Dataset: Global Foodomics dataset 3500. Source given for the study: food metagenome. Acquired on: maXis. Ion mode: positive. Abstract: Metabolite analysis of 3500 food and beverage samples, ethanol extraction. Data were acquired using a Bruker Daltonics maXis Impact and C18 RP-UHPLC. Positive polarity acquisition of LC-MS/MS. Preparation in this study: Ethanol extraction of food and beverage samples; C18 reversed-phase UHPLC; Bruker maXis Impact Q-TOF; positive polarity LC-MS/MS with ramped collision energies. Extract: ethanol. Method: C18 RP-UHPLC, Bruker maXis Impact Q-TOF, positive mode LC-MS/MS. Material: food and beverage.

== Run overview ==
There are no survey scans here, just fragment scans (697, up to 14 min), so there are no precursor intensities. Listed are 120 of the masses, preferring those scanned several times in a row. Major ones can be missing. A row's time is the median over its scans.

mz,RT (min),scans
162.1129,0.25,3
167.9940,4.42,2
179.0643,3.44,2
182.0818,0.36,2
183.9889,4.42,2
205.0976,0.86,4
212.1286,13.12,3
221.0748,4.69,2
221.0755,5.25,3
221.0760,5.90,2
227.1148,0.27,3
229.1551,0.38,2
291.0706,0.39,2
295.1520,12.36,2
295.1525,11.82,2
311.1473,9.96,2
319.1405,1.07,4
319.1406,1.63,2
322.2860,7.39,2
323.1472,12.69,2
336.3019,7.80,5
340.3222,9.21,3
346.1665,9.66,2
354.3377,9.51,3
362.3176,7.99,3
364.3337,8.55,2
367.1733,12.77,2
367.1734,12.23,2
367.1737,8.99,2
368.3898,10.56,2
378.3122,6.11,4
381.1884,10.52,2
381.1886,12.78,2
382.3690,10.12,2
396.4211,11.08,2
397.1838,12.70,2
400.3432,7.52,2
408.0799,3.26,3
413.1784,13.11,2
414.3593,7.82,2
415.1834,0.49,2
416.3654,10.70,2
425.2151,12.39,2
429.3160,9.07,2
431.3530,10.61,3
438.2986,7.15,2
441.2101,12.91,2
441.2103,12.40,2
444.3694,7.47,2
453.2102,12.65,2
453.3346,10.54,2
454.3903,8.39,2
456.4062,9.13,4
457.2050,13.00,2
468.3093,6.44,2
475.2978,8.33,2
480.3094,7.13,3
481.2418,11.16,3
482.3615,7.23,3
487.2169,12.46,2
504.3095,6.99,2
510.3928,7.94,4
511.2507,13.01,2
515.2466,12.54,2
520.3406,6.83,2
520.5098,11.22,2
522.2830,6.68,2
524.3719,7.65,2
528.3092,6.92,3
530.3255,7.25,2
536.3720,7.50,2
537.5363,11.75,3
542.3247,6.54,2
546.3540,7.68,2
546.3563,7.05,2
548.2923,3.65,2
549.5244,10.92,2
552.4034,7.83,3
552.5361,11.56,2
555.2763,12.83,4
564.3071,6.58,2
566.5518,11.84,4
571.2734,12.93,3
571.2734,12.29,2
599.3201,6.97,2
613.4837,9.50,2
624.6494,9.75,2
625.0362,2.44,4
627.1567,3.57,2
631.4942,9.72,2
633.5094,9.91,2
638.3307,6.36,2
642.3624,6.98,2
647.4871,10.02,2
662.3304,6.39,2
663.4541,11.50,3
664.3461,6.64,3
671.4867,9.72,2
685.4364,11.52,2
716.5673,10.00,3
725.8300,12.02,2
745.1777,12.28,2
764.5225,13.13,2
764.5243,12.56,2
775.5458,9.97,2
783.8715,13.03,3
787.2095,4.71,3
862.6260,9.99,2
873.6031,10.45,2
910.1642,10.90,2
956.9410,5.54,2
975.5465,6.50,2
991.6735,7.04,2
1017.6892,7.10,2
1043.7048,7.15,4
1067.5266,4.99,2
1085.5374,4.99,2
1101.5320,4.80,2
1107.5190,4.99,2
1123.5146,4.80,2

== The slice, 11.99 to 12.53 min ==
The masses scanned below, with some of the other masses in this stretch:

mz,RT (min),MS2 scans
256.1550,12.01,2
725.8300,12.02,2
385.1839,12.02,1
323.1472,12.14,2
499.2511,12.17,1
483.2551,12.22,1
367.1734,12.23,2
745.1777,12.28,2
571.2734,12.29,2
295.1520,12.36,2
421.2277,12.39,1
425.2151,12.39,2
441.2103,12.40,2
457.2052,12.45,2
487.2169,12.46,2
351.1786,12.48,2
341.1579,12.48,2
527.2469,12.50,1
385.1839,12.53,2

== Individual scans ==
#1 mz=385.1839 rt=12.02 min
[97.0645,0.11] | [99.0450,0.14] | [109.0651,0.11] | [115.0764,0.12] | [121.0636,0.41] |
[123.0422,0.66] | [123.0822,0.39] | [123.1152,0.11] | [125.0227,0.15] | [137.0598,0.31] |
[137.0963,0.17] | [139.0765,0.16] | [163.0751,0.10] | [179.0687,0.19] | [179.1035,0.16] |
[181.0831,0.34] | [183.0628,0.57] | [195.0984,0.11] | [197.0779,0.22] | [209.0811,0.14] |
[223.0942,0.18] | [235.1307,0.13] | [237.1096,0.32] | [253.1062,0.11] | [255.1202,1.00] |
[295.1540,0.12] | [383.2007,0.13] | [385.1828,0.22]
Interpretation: Small ions: 139.0765 C8H11O2+, 115.0764 C6H11O2+, 109.0651 C7H9O+, 99.0450 C5H7O2+.

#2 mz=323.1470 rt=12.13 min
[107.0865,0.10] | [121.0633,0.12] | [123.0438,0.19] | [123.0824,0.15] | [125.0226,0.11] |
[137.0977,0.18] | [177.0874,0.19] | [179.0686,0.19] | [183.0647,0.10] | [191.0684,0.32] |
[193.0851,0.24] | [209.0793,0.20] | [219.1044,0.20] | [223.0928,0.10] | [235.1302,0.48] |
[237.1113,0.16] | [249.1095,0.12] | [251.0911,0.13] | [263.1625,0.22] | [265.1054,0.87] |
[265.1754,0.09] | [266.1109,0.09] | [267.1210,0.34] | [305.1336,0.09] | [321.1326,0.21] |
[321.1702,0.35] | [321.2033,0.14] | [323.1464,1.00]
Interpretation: Ion C15H24NaO6+, likely [M+Na]+ of C15H24O6; structure open. A better scan would help confirm this. Confidence 0.83.
Peak assignments: 107.0865 C8H11+ | 121.0633 C6H10NaO+ | 137.0977 C9H13O+ | 179.0686 C8H12NaO3+ | 183.0647 C7H12NaO4+ | 191.0684 C9H12NaO3+ | 193.0851 C9H14NaO3+ | 209.0793 C9H14NaO4+ | 237.1113 C11H18NaO4+ | 251.0911 C11H16NaO5+ | 265.1054 C12H18NaO5+ | 267.1210 C12H20NaO5+ | 323.1464 C15H24NaO6+ precursor

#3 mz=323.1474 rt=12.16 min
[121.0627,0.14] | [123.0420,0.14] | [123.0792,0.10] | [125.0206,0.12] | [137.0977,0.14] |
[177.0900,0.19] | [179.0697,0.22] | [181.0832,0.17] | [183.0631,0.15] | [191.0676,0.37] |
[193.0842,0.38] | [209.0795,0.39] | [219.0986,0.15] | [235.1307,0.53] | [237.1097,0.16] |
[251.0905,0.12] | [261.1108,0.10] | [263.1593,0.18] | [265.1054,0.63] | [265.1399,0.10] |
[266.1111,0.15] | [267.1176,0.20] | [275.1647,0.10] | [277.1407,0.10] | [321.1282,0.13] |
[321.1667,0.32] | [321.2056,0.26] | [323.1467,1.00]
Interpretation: Best ion formula, uncertain: C15H24NaO6+. Confidence 0.55.
Peak assignments: 121.0627 C6H10NaO+ | 123.0792 C6H12NaO+ | 125.0206 C4H6NaO3+ | 137.0977 C9H13O+ | 177.0900 C9H14NaO2+ | 179.0697 C8H12NaO3+ | 183.0631 C7H12NaO4+ | 193.0842 C9H14NaO3+ | 209.0795 C9H14NaO4+ | 235.1307 C12H20NaO3+ | 251.0905 C11H16NaO5+ | 261.1108 C13H18NaO4+ | 265.1054 C12H18NaO5+ | 323.1467 C15H24NaO6+ precursor

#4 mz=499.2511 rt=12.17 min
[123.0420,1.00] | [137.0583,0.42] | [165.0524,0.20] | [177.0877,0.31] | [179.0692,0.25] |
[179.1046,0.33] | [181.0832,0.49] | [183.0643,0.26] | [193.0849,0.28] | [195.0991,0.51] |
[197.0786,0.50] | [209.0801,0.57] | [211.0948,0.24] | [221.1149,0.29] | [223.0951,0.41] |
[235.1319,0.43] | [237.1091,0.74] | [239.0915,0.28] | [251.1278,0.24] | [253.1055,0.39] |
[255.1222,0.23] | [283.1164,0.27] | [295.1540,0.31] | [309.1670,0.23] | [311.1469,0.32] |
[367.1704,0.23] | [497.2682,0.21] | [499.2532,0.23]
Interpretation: Not annotated.

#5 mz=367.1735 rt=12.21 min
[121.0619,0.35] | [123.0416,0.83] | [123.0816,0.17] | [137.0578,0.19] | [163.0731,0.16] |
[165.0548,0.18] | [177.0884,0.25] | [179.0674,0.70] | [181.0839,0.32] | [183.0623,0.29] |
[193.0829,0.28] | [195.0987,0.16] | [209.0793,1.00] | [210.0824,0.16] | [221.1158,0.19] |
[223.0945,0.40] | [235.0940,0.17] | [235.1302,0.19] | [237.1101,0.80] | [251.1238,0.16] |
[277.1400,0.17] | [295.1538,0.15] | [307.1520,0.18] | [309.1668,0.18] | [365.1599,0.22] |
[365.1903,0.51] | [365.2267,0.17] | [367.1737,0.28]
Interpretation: Best ion formula, uncertain: C17H28NaO7+. The call may need more than this one scan.

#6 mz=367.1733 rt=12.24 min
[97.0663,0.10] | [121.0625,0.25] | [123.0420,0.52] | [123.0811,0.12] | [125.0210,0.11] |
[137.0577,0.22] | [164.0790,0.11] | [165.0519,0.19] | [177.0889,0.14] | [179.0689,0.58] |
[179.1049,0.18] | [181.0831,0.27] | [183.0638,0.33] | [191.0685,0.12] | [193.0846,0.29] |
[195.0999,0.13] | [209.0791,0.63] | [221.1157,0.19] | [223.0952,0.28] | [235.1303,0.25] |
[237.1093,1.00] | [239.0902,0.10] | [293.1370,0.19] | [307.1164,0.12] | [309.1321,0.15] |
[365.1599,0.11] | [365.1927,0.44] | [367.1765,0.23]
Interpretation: Best ion formula, uncertain: C17H28NaO7+. The call may need more than this one scan. Confidence 0.68.
Peak assignments: 121.0625 C6H10NaO+ | 123.0811 C8H11O+ | 125.0210 C4H6NaO3+ | 137.0577 C6H10NaO2+ | 177.0889 C9H14NaO2+ | 179.0689 C8H12NaO3+ | 179.1049 C9H16NaO2+ | 183.0638 C7H12NaO4+ | 191.0685 C9H12NaO3+ | 193.0846 C9H14NaO3+ | 195.0999 C9H16NaO3+ | 209.0791 C9H14NaO4+ | 221.1157 C11H18NaO3+ | 223.0952 C10H16NaO4+ | 239.0902 C10H16NaO5+ | 293.1370 C14H22NaO5+ | 307.1164 C14H20NaO6+ | 309.1321 C14H22NaO6+ | 367.1765 C17H28NaO7+ precursor

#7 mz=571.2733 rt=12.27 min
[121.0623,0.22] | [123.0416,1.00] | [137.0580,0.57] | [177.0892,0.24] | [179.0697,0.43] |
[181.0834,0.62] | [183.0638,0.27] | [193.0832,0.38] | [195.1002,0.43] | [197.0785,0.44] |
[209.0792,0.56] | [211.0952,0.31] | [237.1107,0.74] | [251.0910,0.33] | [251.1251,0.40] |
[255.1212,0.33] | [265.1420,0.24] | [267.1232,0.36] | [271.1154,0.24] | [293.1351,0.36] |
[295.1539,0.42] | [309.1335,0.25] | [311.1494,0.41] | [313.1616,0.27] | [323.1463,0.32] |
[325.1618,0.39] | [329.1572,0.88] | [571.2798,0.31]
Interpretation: No confident match or formula.

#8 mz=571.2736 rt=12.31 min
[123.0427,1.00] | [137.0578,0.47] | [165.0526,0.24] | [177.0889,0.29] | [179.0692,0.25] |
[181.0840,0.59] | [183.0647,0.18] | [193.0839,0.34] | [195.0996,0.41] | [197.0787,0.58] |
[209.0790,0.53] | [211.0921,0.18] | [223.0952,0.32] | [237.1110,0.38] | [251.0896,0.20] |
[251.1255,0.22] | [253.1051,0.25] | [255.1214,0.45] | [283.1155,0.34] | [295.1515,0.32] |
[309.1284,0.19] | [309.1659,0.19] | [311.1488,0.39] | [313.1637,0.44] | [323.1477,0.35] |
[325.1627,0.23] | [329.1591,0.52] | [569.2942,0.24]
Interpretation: Candidate ion formulas, none certain: C26H44NaO12+, score 0.19.

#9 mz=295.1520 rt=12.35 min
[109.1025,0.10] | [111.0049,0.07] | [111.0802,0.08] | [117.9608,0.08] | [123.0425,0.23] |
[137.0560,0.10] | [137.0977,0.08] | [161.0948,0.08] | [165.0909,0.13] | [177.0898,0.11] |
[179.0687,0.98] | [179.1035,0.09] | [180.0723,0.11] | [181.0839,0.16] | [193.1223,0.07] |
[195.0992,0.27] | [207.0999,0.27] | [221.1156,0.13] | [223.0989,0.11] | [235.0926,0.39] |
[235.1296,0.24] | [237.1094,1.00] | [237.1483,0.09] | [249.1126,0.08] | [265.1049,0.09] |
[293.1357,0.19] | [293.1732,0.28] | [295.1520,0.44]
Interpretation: Best ion formula, uncertain: C14H24NaO5+. A better scan would help confirm this. Confidence 0.78.
Ranked candidates for C14H24O5 [M+Na]+: 1,2-bis[(4S)-2,2-dimethyl-1,3-dioxolan-4-yl]but-3-en-2-ol, C=CC(O)(CC1COC(C)(C)O1)C1COC(C)(C)O1, p=0.12 | other, p=0.88
Peak assignments: 109.1025 C8H13+ | 111.0049 C3H4NaO3+ | 111.0802 C7H11O+ | 137.0977 C9H13O+ | 161.0948 C9H14NaO+ | 165.0909 C10H13O2+ | 177.0898 C9H14NaO2+ | 179.0687 C8H12NaO3+ | 181.0839 C8H14NaO3+ | 193.1223 C12H17O2+ | 195.0992 C9H16NaO3+ | 207.0999 C10H16NaO3+ | 221.1156 C11H18NaO3+ | 237.1483 C12H22NaO3+ | 295.1520 C14H24NaO5+ precursor

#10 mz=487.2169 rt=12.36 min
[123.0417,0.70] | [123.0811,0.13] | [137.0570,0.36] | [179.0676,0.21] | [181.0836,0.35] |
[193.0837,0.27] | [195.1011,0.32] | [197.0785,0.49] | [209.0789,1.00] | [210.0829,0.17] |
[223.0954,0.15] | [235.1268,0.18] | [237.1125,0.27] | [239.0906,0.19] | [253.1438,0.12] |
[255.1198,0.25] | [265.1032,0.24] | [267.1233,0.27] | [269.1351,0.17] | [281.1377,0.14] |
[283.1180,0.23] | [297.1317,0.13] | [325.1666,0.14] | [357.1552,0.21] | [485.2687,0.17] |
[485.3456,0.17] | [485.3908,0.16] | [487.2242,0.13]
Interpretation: Small ions: 123.0811 C8H11O+.

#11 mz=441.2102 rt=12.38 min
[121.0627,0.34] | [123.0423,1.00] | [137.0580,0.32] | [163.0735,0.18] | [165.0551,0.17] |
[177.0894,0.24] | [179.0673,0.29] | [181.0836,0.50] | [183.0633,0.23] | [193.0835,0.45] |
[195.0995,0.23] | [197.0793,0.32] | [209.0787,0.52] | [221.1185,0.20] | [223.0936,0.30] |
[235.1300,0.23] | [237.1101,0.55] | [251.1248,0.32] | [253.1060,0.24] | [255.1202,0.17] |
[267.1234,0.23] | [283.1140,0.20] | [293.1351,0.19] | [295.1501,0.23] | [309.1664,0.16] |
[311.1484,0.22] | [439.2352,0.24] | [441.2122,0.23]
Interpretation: Ion C20H34NaO9+, likely [M+Na]+ of C20H34O9; structure open. A better scan would help confirm this. Confidence 0.81.
Peak assignments: 121.0627 C6H10NaO+ | 137.0580 C6H10NaO2+ | 163.0735 C8H12NaO2+ | 165.0551 C9H9O3+ | 177.0894 C9H14NaO2+ | 181.0836 C8H14NaO3+ | 183.0633 C7H12NaO4+ | 193.0835 C9H14NaO3+ | 195.0995 C9H16NaO3+ | 197.0793 C8H14NaO4+ | 209.0787 C9H14NaO4+ | 221.1185 C13H17O3+ | 237.1101 C11H18NaO4+ | 253.1060 C11H18NaO5+ | 267.1234 C14H19O5+ | 311.1484 C14H24NaO6+ | 441.2122 C20H34NaO9+ precursor

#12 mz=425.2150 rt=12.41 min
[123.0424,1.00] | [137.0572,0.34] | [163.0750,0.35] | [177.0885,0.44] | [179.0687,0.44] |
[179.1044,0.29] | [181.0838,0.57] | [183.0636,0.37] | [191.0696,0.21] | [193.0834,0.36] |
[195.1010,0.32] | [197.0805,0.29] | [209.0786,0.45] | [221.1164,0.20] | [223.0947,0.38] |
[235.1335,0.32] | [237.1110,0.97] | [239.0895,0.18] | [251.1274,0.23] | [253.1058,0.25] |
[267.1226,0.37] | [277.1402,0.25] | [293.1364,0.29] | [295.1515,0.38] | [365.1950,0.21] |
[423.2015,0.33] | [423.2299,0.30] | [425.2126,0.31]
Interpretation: Ion C20H34NaO8+, likely [M+Na]+ of C20H34O8; structure open. A better scan would help confirm this. Confidence 0.86.
Peak assignments: 137.0572 C6H10NaO2+ | 177.0885 C9H14NaO2+ | 179.0687 C8H12NaO3+ | 179.1044 C9H16NaO2+ | 181.0838 C8H14NaO3+ | 183.0636 C7H12NaO4+ | 191.0696 C9H12NaO3+ | 195.1010 C9H16NaO3+ | 209.0786 C9H14NaO4+ | 221.1164 C11H18NaO3+ | 223.0947 C10H16NaO4+ | 235.1335 C14H19O3+ | 237.1110 C11H18NaO4+ | 239.0895 C10H16NaO5+ | 251.1274 C12H20NaO4+ | 253.1058 C11H18NaO5+ | 267.1226 C12H20NaO5+ | 293.1364 C14H22NaO5+ | 365.1950 C18H30NaO6+ | 425.2126 C20H34NaO8+ precursor

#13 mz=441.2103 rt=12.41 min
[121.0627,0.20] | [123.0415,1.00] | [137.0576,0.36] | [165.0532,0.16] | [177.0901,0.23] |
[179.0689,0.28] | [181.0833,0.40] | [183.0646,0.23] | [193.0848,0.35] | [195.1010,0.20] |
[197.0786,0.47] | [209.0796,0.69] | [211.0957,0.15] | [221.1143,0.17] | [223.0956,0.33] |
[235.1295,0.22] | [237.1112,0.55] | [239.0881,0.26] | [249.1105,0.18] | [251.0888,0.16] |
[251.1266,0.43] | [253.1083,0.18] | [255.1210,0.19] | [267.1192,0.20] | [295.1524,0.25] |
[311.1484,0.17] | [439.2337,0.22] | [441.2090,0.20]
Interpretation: Ion C20H34NaO9+, likely [M+Na]+ of C20H34O9; structure open. A better scan would help confirm this. Confidence 0.81.
Peak assignments: 121.0627 C6H10NaO+ | 137.0576 C6H10NaO2+ | 165.0532 C7H10NaO3+ | 177.0901 C9H14NaO2+ | 179.0689 C8H12NaO3+ | 183.0646 C7H12NaO4+ | 193.0848 C9H14NaO3+ | 195.1010 C9H16NaO3+ | 197.0786 C8H14NaO4+ | 209.0796 C9H14NaO4+ | 211.0957 C9H16NaO4+ | 223.0956 C10H16NaO4+ | 237.1112 C11H18NaO4+ | 249.1105 C12H18NaO4+ | 251.1266 C12H20NaO4+ | 253.1083 C13H17O5+ | 255.1210 C11H20NaO5+ | 295.1524 C14H24NaO5+ | 311.1484 C14H24NaO6+ | 441.2090 C20H34NaO9+ precursor

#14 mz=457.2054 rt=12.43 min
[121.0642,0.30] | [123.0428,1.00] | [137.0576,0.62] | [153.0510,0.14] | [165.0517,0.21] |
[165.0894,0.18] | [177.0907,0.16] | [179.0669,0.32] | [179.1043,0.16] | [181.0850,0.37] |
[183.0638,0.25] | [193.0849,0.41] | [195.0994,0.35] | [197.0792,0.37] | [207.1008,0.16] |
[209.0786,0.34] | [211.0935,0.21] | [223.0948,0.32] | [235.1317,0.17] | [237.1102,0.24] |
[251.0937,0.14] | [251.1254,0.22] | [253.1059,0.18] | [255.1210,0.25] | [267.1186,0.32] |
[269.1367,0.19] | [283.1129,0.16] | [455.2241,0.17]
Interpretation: Ion C20H34NaO10+, likely [M+Na]+ of C20H34O10; structure open. A better scan would help confirm this. Confidence 0.80.
Peak assignments: 137.0576 C6H10NaO2+ | 165.0894 C8H14NaO2+ | 179.1043 C9H16NaO2+ | 181.0850 C8H14NaO3+ | 183.0638 C7H12NaO4+ | 193.0849 C9H14NaO3+ | 195.0994 C9H16NaO3+ | 197.0792 C8H14NaO4+ | 207.1008 C10H16NaO3+ | 209.0786 C9H14NaO4+ | 223.0948 C10H16NaO4+ | 235.1317 C12H20NaO3+ | 237.1102 C11H18NaO4+ | 253.1059 C11H18NaO5+ | 255.1210 C11H20NaO5+ | 269.1367 C12H22NaO5+

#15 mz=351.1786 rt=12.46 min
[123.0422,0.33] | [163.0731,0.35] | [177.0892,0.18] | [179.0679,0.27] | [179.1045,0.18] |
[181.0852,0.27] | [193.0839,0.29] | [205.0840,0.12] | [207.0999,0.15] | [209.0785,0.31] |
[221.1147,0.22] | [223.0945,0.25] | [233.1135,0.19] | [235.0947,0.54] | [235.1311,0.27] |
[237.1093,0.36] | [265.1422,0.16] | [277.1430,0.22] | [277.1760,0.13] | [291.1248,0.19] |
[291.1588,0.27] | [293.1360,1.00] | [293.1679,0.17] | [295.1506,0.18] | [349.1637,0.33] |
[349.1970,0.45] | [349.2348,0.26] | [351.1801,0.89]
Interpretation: Ion C17H28NaO6+, likely [M+Na]+ of C17H28O6; structure open.

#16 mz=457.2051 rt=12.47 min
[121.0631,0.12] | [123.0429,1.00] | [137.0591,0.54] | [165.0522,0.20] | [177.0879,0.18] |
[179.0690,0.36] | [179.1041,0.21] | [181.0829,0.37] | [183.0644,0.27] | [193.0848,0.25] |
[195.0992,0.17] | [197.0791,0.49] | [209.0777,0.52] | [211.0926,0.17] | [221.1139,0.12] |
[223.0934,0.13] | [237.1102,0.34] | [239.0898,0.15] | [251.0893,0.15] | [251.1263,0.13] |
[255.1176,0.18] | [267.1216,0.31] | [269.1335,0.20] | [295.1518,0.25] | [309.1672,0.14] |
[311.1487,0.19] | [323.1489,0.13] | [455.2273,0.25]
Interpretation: Ion C20H34NaO10+, likely [M+Na]+ of C20H34O10; structure open. A better scan would help confirm this. Confidence 0.80.
Peak assignments: 121.0631 C6H10NaO+ | 165.0522 C7H10NaO3+ | 179.0690 C8H12NaO3+ | 183.0644 C7H12NaO4+ | 193.0848 C9H14NaO3+ | 195.0992 C9H16NaO3+ | 197.0791 C8H14NaO4+ | 237.1102 C11H18NaO4+ | 239.0898 C10H16NaO5+ | 251.0893 C11H16NaO5+ | 251.1263 C12H20NaO4+ | 267.1216 C12H20NaO5+ | 311.1487 C14H24NaO6+ | 323.1489 C15H24NaO6+

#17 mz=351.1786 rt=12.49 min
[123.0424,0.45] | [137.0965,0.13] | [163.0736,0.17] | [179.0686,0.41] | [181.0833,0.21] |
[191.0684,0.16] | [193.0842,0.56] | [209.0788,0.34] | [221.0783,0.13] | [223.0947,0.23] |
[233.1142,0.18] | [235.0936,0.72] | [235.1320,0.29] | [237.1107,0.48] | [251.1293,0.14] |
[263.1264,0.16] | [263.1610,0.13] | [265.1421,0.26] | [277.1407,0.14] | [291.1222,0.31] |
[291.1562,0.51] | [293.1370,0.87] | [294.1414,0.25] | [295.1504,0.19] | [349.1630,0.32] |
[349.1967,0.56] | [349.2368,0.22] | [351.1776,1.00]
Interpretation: Ion C17H28NaO6+, likely [M+Na]+ of C17H28O6; structure open. Confidence 0.81.
Peak assignments: 137.0965 C9H13O+ | 163.0736 C8H12NaO2+ | 179.0686 C8H12NaO3+ | 191.0684 C9H12NaO3+ | 193.0842 C9H14NaO3+ | 209.0788 C9H14NaO4+ | 223.0947 C10H16NaO4+ | 235.1320 C12H20NaO3+ | 237.1107 C11H18NaO4+ | 251.1293 C14H19O4+ | 263.1264 C13H20NaO4+ | 265.1421 C13H22NaO4+ | 291.1222 C14H20NaO5+ | 293.1370 C14H22NaO5+ | 351.1776 C17H28NaO6+ precursor

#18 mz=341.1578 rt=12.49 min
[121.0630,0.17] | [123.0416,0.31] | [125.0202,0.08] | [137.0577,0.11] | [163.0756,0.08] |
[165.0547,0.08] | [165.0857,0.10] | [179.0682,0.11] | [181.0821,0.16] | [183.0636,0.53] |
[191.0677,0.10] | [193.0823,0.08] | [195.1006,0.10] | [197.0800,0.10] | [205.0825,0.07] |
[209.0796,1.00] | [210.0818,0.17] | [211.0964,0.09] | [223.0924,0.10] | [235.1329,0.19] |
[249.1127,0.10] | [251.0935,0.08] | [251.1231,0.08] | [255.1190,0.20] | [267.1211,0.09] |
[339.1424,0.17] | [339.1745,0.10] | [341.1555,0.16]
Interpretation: Best ion formula, uncertain: C15H26NaO7+. This ion alone may not settle the call. Confidence 0.90.
Peak assignments: 121.0630 C6H10NaO+ | 137.0577 C6H10NaO2+ | 163.0756 C10H11O2+ | 165.0547 C9H9O3+ | 179.0682 C8H12NaO3+ | 183.0636 C7H12NaO4+ | 195.1006 C9H16NaO3+ | 197.0800 C8H14NaO4+ | 209.0796 C9H14NaO4+ | 249.1127 C14H17O4+ | 267.1211 C12H20NaO5+ | 341.1555 C15H26NaO7+ precursor

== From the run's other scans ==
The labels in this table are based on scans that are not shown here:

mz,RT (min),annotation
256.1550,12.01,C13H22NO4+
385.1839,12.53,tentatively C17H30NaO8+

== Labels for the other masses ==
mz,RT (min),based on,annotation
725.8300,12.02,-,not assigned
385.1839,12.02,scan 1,not assigned
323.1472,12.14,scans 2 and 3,probably C15H24O6 [M+Na]+
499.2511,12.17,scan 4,not assigned
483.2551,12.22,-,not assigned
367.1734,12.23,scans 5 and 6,tentatively C17H28NaO7+
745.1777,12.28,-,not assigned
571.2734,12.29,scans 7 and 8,not assigned
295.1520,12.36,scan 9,tentatively C14H24NaO5+
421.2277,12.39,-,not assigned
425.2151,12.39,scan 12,probably C20H34O8 [M+Na]+
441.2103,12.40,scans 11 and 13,probably C20H34O9 [M+Na]+
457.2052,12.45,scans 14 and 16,probably C20H34O10 [M+Na]+
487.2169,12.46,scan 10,not assigned
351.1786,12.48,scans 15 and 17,probably C17H28O6 [M+Na]+
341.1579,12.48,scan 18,tentatively C15H26NaO7+
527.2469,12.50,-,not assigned